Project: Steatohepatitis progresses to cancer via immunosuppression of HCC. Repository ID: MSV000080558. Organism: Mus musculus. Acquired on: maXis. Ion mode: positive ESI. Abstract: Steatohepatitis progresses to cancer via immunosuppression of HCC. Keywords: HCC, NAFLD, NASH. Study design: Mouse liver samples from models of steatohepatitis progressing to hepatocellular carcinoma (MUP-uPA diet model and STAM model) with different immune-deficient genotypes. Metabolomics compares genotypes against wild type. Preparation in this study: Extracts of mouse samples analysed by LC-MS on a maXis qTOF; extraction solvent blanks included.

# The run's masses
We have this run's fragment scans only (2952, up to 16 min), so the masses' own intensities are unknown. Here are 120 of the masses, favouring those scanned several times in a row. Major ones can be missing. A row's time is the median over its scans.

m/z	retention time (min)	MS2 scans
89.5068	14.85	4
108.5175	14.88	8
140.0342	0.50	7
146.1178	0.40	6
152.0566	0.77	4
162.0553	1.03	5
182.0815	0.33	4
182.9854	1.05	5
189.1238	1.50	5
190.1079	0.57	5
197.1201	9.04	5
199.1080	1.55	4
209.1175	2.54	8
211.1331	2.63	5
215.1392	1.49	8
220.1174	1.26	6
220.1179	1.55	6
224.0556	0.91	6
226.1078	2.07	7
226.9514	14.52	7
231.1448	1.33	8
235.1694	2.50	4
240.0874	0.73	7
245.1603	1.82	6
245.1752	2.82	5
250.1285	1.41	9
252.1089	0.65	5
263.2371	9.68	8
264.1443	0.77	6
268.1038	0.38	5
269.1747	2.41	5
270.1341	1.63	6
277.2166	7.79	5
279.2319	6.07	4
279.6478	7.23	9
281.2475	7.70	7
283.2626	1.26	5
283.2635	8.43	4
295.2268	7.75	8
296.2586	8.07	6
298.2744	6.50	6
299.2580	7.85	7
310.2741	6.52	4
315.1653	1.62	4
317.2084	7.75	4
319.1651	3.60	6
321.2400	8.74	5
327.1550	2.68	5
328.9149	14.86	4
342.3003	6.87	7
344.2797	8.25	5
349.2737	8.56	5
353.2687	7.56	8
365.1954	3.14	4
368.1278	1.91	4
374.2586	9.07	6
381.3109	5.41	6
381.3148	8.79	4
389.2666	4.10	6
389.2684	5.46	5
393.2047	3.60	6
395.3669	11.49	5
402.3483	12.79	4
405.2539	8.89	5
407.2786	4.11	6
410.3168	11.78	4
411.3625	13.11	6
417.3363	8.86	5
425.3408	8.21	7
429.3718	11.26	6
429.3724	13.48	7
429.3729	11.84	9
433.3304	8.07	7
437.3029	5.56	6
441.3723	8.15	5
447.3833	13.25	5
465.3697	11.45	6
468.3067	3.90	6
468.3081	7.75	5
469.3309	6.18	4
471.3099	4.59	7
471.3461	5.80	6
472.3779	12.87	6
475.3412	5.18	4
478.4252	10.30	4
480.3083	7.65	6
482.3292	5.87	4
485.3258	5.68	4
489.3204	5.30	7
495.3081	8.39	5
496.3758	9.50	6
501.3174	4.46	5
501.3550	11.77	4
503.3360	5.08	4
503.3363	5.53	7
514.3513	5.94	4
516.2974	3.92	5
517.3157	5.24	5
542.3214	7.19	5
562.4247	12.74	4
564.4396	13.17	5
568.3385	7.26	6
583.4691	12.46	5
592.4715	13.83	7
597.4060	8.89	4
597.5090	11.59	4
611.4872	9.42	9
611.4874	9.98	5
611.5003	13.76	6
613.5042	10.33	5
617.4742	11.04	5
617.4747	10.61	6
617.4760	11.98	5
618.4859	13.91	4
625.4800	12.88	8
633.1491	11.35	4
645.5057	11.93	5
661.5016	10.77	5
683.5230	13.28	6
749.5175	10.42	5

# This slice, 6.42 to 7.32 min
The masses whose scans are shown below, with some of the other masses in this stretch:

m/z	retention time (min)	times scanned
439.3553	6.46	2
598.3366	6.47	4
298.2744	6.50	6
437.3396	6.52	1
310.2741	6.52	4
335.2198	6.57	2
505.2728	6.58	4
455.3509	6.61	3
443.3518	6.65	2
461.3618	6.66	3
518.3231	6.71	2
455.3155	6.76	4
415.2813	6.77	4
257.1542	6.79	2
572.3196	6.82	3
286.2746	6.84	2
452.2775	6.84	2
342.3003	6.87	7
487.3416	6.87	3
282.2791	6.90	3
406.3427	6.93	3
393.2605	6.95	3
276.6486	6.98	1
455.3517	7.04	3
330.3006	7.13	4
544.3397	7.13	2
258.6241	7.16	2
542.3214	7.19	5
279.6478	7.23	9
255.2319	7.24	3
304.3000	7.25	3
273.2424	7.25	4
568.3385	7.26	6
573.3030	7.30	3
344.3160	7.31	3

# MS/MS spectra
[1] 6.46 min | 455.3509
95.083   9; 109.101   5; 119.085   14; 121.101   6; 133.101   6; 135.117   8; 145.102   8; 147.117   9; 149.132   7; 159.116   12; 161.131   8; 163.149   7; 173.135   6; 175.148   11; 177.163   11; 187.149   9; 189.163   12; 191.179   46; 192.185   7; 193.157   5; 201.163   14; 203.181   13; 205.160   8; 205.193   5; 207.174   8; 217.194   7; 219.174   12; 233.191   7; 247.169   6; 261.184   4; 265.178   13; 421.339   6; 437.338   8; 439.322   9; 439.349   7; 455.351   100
The ion is C30H47O3+.
Assigned peaks: 455.351 C30H47O3+ precursor; 439.322 C29H43O3+; 261.184 C17H25O2+; 247.169 C16H23O2+; 219.174 C15H23O+; 217.194 C16H25+; 207.174 C14H23O+; 201.163 C15H21+; 191.179 C14H23+; 189.163 C14H21+; 187.149 C14H19+; 177.163 C13H21+; 175.148 C13H19+; 163.149 C12H19+; 159.116 C12H15+; 149.132 C11H17+; 147.117 C11H15+; 135.117 C10H15+; 133.101 C10H13+; 121.101 C9H13+; 119.085 C9H11+; 109.101 C8H13+
Ranked candidates: 0.25 Echinocystic acid, CC1(C)CCC2(C(=O)O)C(O)CC3(C)C(=CCC4C5(C)CCC(O)C(C)(C)C5CCC43C)C2C1 as [M+H-H2O]+; 0.13 Pomolic acid, CC1CCC2(C(=O)O)CCC3(C)C(=CCC4C5(C)CCC(O)C(C)(C)C5CCC43C)C2C1(C)O as [M+H-H2O]+; 0.07 3-Hydroxy-11-ursen-28,13-olide, CC1CCC23CCC4(C)C5(C)CCC6C(C)(C)C(O)CCC6(C)C5C=CC4(OC2=O)C3C1C as [M+H]+; 0.03 CC1(C)CCC23CCC4(C)C(=CCC5C6(C)CCC(O)C(C)(C)C6CCC54C)C2C1OC3=O as [M+H]+; 0.52 not listed

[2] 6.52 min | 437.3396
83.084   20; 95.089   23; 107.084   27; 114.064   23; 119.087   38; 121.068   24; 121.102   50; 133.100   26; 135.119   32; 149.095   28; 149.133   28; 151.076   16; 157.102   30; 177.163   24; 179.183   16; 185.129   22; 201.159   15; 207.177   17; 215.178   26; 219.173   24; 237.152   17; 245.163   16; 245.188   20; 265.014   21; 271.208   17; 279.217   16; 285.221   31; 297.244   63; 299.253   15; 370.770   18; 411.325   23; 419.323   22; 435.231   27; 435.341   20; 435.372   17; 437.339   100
Best ion formula, uncertain: C30H45O2+. A better scan would help confirm this.

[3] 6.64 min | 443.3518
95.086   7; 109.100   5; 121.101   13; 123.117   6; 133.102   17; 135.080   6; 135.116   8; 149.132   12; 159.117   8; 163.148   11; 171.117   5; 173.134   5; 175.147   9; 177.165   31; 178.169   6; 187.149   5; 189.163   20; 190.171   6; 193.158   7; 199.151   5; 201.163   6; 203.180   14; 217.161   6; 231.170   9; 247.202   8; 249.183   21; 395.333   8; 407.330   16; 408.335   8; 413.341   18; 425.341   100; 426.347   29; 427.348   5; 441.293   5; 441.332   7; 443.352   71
The ion is C29H47O3+.
Assigned peaks: 443.352 C29H47O3+ precursor; 425.341 C29H45O2+; 413.341 C28H45O2+; 407.330 C29H43O+; 203.180 C15H23+; 201.163 C15H21+; 193.158 C13H21O+; 189.163 C14H21+; 175.147 C13H19+; 171.117 C13H15+; 163.148 C12H19+; 159.117 C12H15+; 149.132 C11H17+; 135.116 C10H15+; 135.080 C9H11O+; 133.102 C10H13+; 123.117 C9H15+; 121.101 C9H13+; 95.086 C7H11+

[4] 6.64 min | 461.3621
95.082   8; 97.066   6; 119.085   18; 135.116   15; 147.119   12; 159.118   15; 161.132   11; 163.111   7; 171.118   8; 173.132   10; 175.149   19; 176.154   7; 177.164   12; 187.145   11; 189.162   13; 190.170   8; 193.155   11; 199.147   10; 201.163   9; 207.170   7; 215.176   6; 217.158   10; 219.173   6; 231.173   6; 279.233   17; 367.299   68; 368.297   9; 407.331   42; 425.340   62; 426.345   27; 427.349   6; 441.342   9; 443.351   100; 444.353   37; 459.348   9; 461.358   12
The ion is C29H49O4+.
Assigned peaks: 461.358 C29H49O4+ precursor; 443.351 C29H47O3+; 425.340 C29H45O2+; 407.331 C29H43O+; 367.299 C26H39O+; 279.233 C18H31O2+; 231.173 C16H23O+; 217.158 C15H21O+; 201.163 C15H21+; 177.164 C13H21+; 175.149 C13H19+; 173.132 C13H17+; 163.111 C11H15O+; 161.132 C12H17+; 135.116 C10H15+; 119.085 C9H11+

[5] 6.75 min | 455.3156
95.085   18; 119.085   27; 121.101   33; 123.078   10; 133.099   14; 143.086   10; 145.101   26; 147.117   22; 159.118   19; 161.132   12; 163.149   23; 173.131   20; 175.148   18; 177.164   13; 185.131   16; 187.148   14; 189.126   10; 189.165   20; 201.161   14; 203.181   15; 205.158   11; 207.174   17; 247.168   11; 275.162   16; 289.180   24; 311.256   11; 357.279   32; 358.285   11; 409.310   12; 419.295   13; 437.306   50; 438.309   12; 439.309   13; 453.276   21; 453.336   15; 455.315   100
The ion is C29H43O4+.
Assigned peaks: 455.315 C29H43O4+ precursor; 437.306 C29H41O3+; 419.295 C29H39O2+; 409.310 C28H41O2+; 357.279 C24H37O2+; 289.180 C18H25O3+; 207.174 C14H23O+; 205.158 C14H21O+; 187.148 C14H19+; 177.164 C13H21+; 175.148 C13H19+; 161.132 C12H17+; 147.117 C11H15+; 145.101 C11H13+; 143.086 C11H11+; 121.101 C9H13+; 119.085 C9H11+; 95.085 C7H11+

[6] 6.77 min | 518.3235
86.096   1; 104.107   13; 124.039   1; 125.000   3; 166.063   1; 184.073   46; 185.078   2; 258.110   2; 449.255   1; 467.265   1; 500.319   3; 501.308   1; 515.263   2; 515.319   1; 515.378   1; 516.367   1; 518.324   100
Level 3: LPC 18:3 | C26H48NO7P | [M+H]+. Double-bond position and branching are not determined.
Assigned peaks: 518.324 C26H49NO7P+ precursor; 258.110 C8H21NO6P+; 184.073 C5H15NO4P+; 125.000 C2H6O4P+; 104.107 C5H14NO+

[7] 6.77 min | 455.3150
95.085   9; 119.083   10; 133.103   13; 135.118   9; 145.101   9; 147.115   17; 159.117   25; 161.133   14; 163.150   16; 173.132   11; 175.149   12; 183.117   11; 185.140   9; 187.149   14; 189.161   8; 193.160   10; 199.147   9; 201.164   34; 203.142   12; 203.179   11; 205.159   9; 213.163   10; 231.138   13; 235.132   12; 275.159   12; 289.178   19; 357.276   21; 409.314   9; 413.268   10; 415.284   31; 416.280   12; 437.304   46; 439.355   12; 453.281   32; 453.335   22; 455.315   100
The ion is C29H43O4+.
Assigned peaks: 455.315 C29H43O4+ precursor; 437.304 C29H41O3+; 415.284 C26H39O4+; 413.268 C26H37O4+; 289.178 C18H25O3+; 235.132 C14H19O3+; 231.138 C15H19O2+; 213.163 C16H21+; 205.159 C14H21O+; 203.179 C15H23+; 201.164 C15H21+; 199.147 C15H19+; 187.149 C14H19+; 183.117 C14H15+; 173.132 C13H17+; 161.133 C12H17+; 159.117 C12H15+; 145.101 C11H13+; 95.085 C7H11+

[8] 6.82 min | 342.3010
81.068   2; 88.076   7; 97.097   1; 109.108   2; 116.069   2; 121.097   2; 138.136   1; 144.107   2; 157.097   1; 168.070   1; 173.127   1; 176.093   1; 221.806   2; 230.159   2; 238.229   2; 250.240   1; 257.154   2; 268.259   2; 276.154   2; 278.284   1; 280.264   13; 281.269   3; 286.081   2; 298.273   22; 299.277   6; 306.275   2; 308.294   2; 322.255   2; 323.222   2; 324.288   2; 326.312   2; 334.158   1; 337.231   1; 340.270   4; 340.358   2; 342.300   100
The ion is C20H40NO3+.
Assigned peaks: 342.300 C20H40NO3+ precursor; 298.273 C18H36NO2+; 280.264 C18H34NO+; 278.284 C19H36N+; 88.076 C4H10NO+
Ranked candidates for C20H39NO3 [M+H]+: 0.14 CCCCCCC=CCCCC(CCC(C(=O)O)C(C)O)CNC; 0.04 4-(2-aminoethyl)-2-(1-hydroxyethyl)hexadec-9-enoic acid, CCCCCCC=CCCCCC(CCN)CC(C(=O)O)C(C)O; 0.82 not listed

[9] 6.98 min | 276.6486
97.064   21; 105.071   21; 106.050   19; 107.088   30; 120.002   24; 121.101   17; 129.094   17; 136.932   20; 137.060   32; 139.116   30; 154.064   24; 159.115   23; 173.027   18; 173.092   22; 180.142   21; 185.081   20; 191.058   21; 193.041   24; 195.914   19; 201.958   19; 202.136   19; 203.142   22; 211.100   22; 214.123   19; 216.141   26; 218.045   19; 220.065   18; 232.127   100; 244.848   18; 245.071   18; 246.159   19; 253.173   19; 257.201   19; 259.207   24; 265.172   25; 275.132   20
Not annotated.

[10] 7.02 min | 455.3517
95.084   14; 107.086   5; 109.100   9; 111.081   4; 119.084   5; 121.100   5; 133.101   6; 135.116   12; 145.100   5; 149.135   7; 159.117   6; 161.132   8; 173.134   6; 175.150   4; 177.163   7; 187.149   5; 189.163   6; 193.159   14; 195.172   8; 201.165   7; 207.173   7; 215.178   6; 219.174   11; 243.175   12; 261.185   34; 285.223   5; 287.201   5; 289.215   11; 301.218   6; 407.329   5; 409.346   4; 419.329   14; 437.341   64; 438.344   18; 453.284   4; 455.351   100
The ion is C30H47O3+. Class: Prenol lipids.
Assigned peaks: 455.351 C30H47O3+ precursor; 437.341 C30H45O2+; 419.329 C30H43O+; 409.346 C29H45O+; 407.329 C29H43O+; 289.215 C19H29O2+; 287.201 C19H27O2+; 261.185 C17H25O2+; 243.175 C17H23O+; 219.174 C15H23O+; 215.178 C16H23+; 193.159 C13H21O+; 189.163 C14H21+; 187.149 C14H19+; 177.163 C13H21+; 161.132 C12H17+; 159.117 C12H15+; 145.100 C11H13+; 135.116 C10H15+; 133.101 C10H13+; 121.100 C9H13+; 111.081 C7H11O+; 109.100 C8H13+; 107.086 C8H11+

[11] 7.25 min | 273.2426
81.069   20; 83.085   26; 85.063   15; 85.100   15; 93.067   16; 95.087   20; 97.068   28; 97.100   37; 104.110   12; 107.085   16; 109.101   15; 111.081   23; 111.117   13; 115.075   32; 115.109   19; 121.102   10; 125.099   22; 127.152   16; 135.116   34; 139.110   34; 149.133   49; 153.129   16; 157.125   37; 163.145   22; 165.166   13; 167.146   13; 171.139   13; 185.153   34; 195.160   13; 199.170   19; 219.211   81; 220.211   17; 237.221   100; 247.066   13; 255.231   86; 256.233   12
[M+H]+ of C16H32O3; a weak lead is 3-Hydroxyhexadecanoic acid, CCCCCCCCCCCCCC(O)CC(=O)O or something close to it. A better scan would help confirm this.
Assigned peaks: 255.231 C16H31O2+; 237.221 C16H29O+; 219.211 C16H27+; 185.153 C11H21O2+; 171.139 C10H19O2+; 149.133 C11H17+; 135.116 C10H15+; 121.102 C9H13+; 115.075 C6H11O2+; 111.117 C8H15+; 111.081 C7H11O+; 109.101 C8H13+; 107.085 C8H11+; 85.100 C6H13+; 83.085 C6H11+; 81.069 C6H9+
Ranked candidates for C16H32O3 [M+H]+: 0.19 3-Hydroxyhexadecanoic acid, CCCCCCCCCCCCCC(O)CC(=O)O; 0.06 16-hydroxypalmitic acid, O=C(O)CCCCCCCCCCCCCCCO; 0.75 not listed

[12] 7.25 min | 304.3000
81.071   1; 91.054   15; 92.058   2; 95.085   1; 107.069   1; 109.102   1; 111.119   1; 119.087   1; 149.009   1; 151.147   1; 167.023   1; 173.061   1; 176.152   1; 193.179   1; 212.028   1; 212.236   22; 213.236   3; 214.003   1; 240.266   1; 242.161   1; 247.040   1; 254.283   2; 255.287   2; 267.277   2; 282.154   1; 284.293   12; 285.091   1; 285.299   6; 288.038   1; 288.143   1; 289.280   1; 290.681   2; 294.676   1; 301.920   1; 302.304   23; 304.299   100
Benzododecinium, CCCCCCCCCCCC[N+](C)(C)Cc1ccccc1 or a close isomer (C21H38N, [M]+).

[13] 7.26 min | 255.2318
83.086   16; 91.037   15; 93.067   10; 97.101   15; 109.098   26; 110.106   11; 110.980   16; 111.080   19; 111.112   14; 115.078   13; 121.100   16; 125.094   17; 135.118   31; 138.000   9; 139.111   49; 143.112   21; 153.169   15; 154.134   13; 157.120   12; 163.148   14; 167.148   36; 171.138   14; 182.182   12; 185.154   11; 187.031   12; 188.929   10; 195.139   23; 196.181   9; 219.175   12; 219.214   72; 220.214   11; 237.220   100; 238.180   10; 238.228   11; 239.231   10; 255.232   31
Appears at about the same time as scan 11, and the two masses fit one molecule, C16H32O3, as [M+H]+ there and [M+H-H2O]+ here. The ion is then C16H31O2+.

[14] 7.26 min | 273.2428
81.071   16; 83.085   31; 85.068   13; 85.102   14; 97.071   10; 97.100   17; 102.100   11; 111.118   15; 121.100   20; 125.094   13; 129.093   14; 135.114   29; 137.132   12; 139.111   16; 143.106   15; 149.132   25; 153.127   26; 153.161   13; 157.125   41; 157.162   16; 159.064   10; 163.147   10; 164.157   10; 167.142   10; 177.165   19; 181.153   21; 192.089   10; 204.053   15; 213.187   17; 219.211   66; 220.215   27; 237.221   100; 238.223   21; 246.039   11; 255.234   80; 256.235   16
The ion is C16H33O3+.

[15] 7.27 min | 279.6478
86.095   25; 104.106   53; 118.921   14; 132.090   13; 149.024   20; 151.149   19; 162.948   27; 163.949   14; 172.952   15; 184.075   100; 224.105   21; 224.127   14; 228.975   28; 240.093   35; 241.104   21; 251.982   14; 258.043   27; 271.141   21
Unassigned.

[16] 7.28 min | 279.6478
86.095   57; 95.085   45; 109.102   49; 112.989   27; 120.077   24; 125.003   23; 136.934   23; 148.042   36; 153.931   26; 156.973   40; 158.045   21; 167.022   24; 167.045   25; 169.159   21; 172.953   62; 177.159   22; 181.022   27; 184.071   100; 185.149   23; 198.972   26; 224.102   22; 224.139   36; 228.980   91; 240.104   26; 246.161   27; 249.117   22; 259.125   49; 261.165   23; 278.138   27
Unassigned.

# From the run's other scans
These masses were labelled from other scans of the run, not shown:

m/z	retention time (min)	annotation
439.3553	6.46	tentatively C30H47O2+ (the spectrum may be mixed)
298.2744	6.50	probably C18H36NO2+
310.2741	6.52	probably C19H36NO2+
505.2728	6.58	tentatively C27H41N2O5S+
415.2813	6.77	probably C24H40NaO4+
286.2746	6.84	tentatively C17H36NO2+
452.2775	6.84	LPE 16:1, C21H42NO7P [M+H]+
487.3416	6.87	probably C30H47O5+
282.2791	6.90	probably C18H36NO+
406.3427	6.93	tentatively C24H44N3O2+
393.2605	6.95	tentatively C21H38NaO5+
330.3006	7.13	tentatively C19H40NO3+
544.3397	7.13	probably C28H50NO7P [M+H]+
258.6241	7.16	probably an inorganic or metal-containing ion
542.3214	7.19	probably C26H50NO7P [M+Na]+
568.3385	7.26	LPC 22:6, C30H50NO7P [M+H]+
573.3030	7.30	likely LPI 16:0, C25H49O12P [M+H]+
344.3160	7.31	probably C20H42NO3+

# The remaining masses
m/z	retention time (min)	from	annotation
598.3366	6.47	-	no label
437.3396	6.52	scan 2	tentatively C30H45O2+
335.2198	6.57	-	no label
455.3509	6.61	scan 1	C30H47O3+
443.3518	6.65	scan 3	C29H47O3+
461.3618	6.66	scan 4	C29H49O4+
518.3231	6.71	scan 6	LPC 18:3, C26H48NO7P [M+H]+
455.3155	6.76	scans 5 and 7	C29H43O4+
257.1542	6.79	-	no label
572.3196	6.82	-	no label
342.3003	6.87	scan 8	C20H40NO3+
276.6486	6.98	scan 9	no label
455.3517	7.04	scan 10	C30H47O3+
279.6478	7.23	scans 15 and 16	no label
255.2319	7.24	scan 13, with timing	probably [M+H-H2O]+ of the molecule that gives 273.2424 (tentatively 3-Hydroxyhexadecanoic acid or an isomer)
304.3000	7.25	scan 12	likely Benzododecinium or an isomer, C21H38N [M]+, usually a lab contaminant
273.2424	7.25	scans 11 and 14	tentatively 3-Hydroxyhexadecanoic acid or an isomer, C16H32O3 [M+H]+

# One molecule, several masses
- At 7.25 min, 2 masses probably come from one molecule, tentatively 3-Hydroxyhexadecanoic acid or an isomer (C16H32O3): 273.2424 [M+H]+ and 255.2319 [M+H-H2O]+.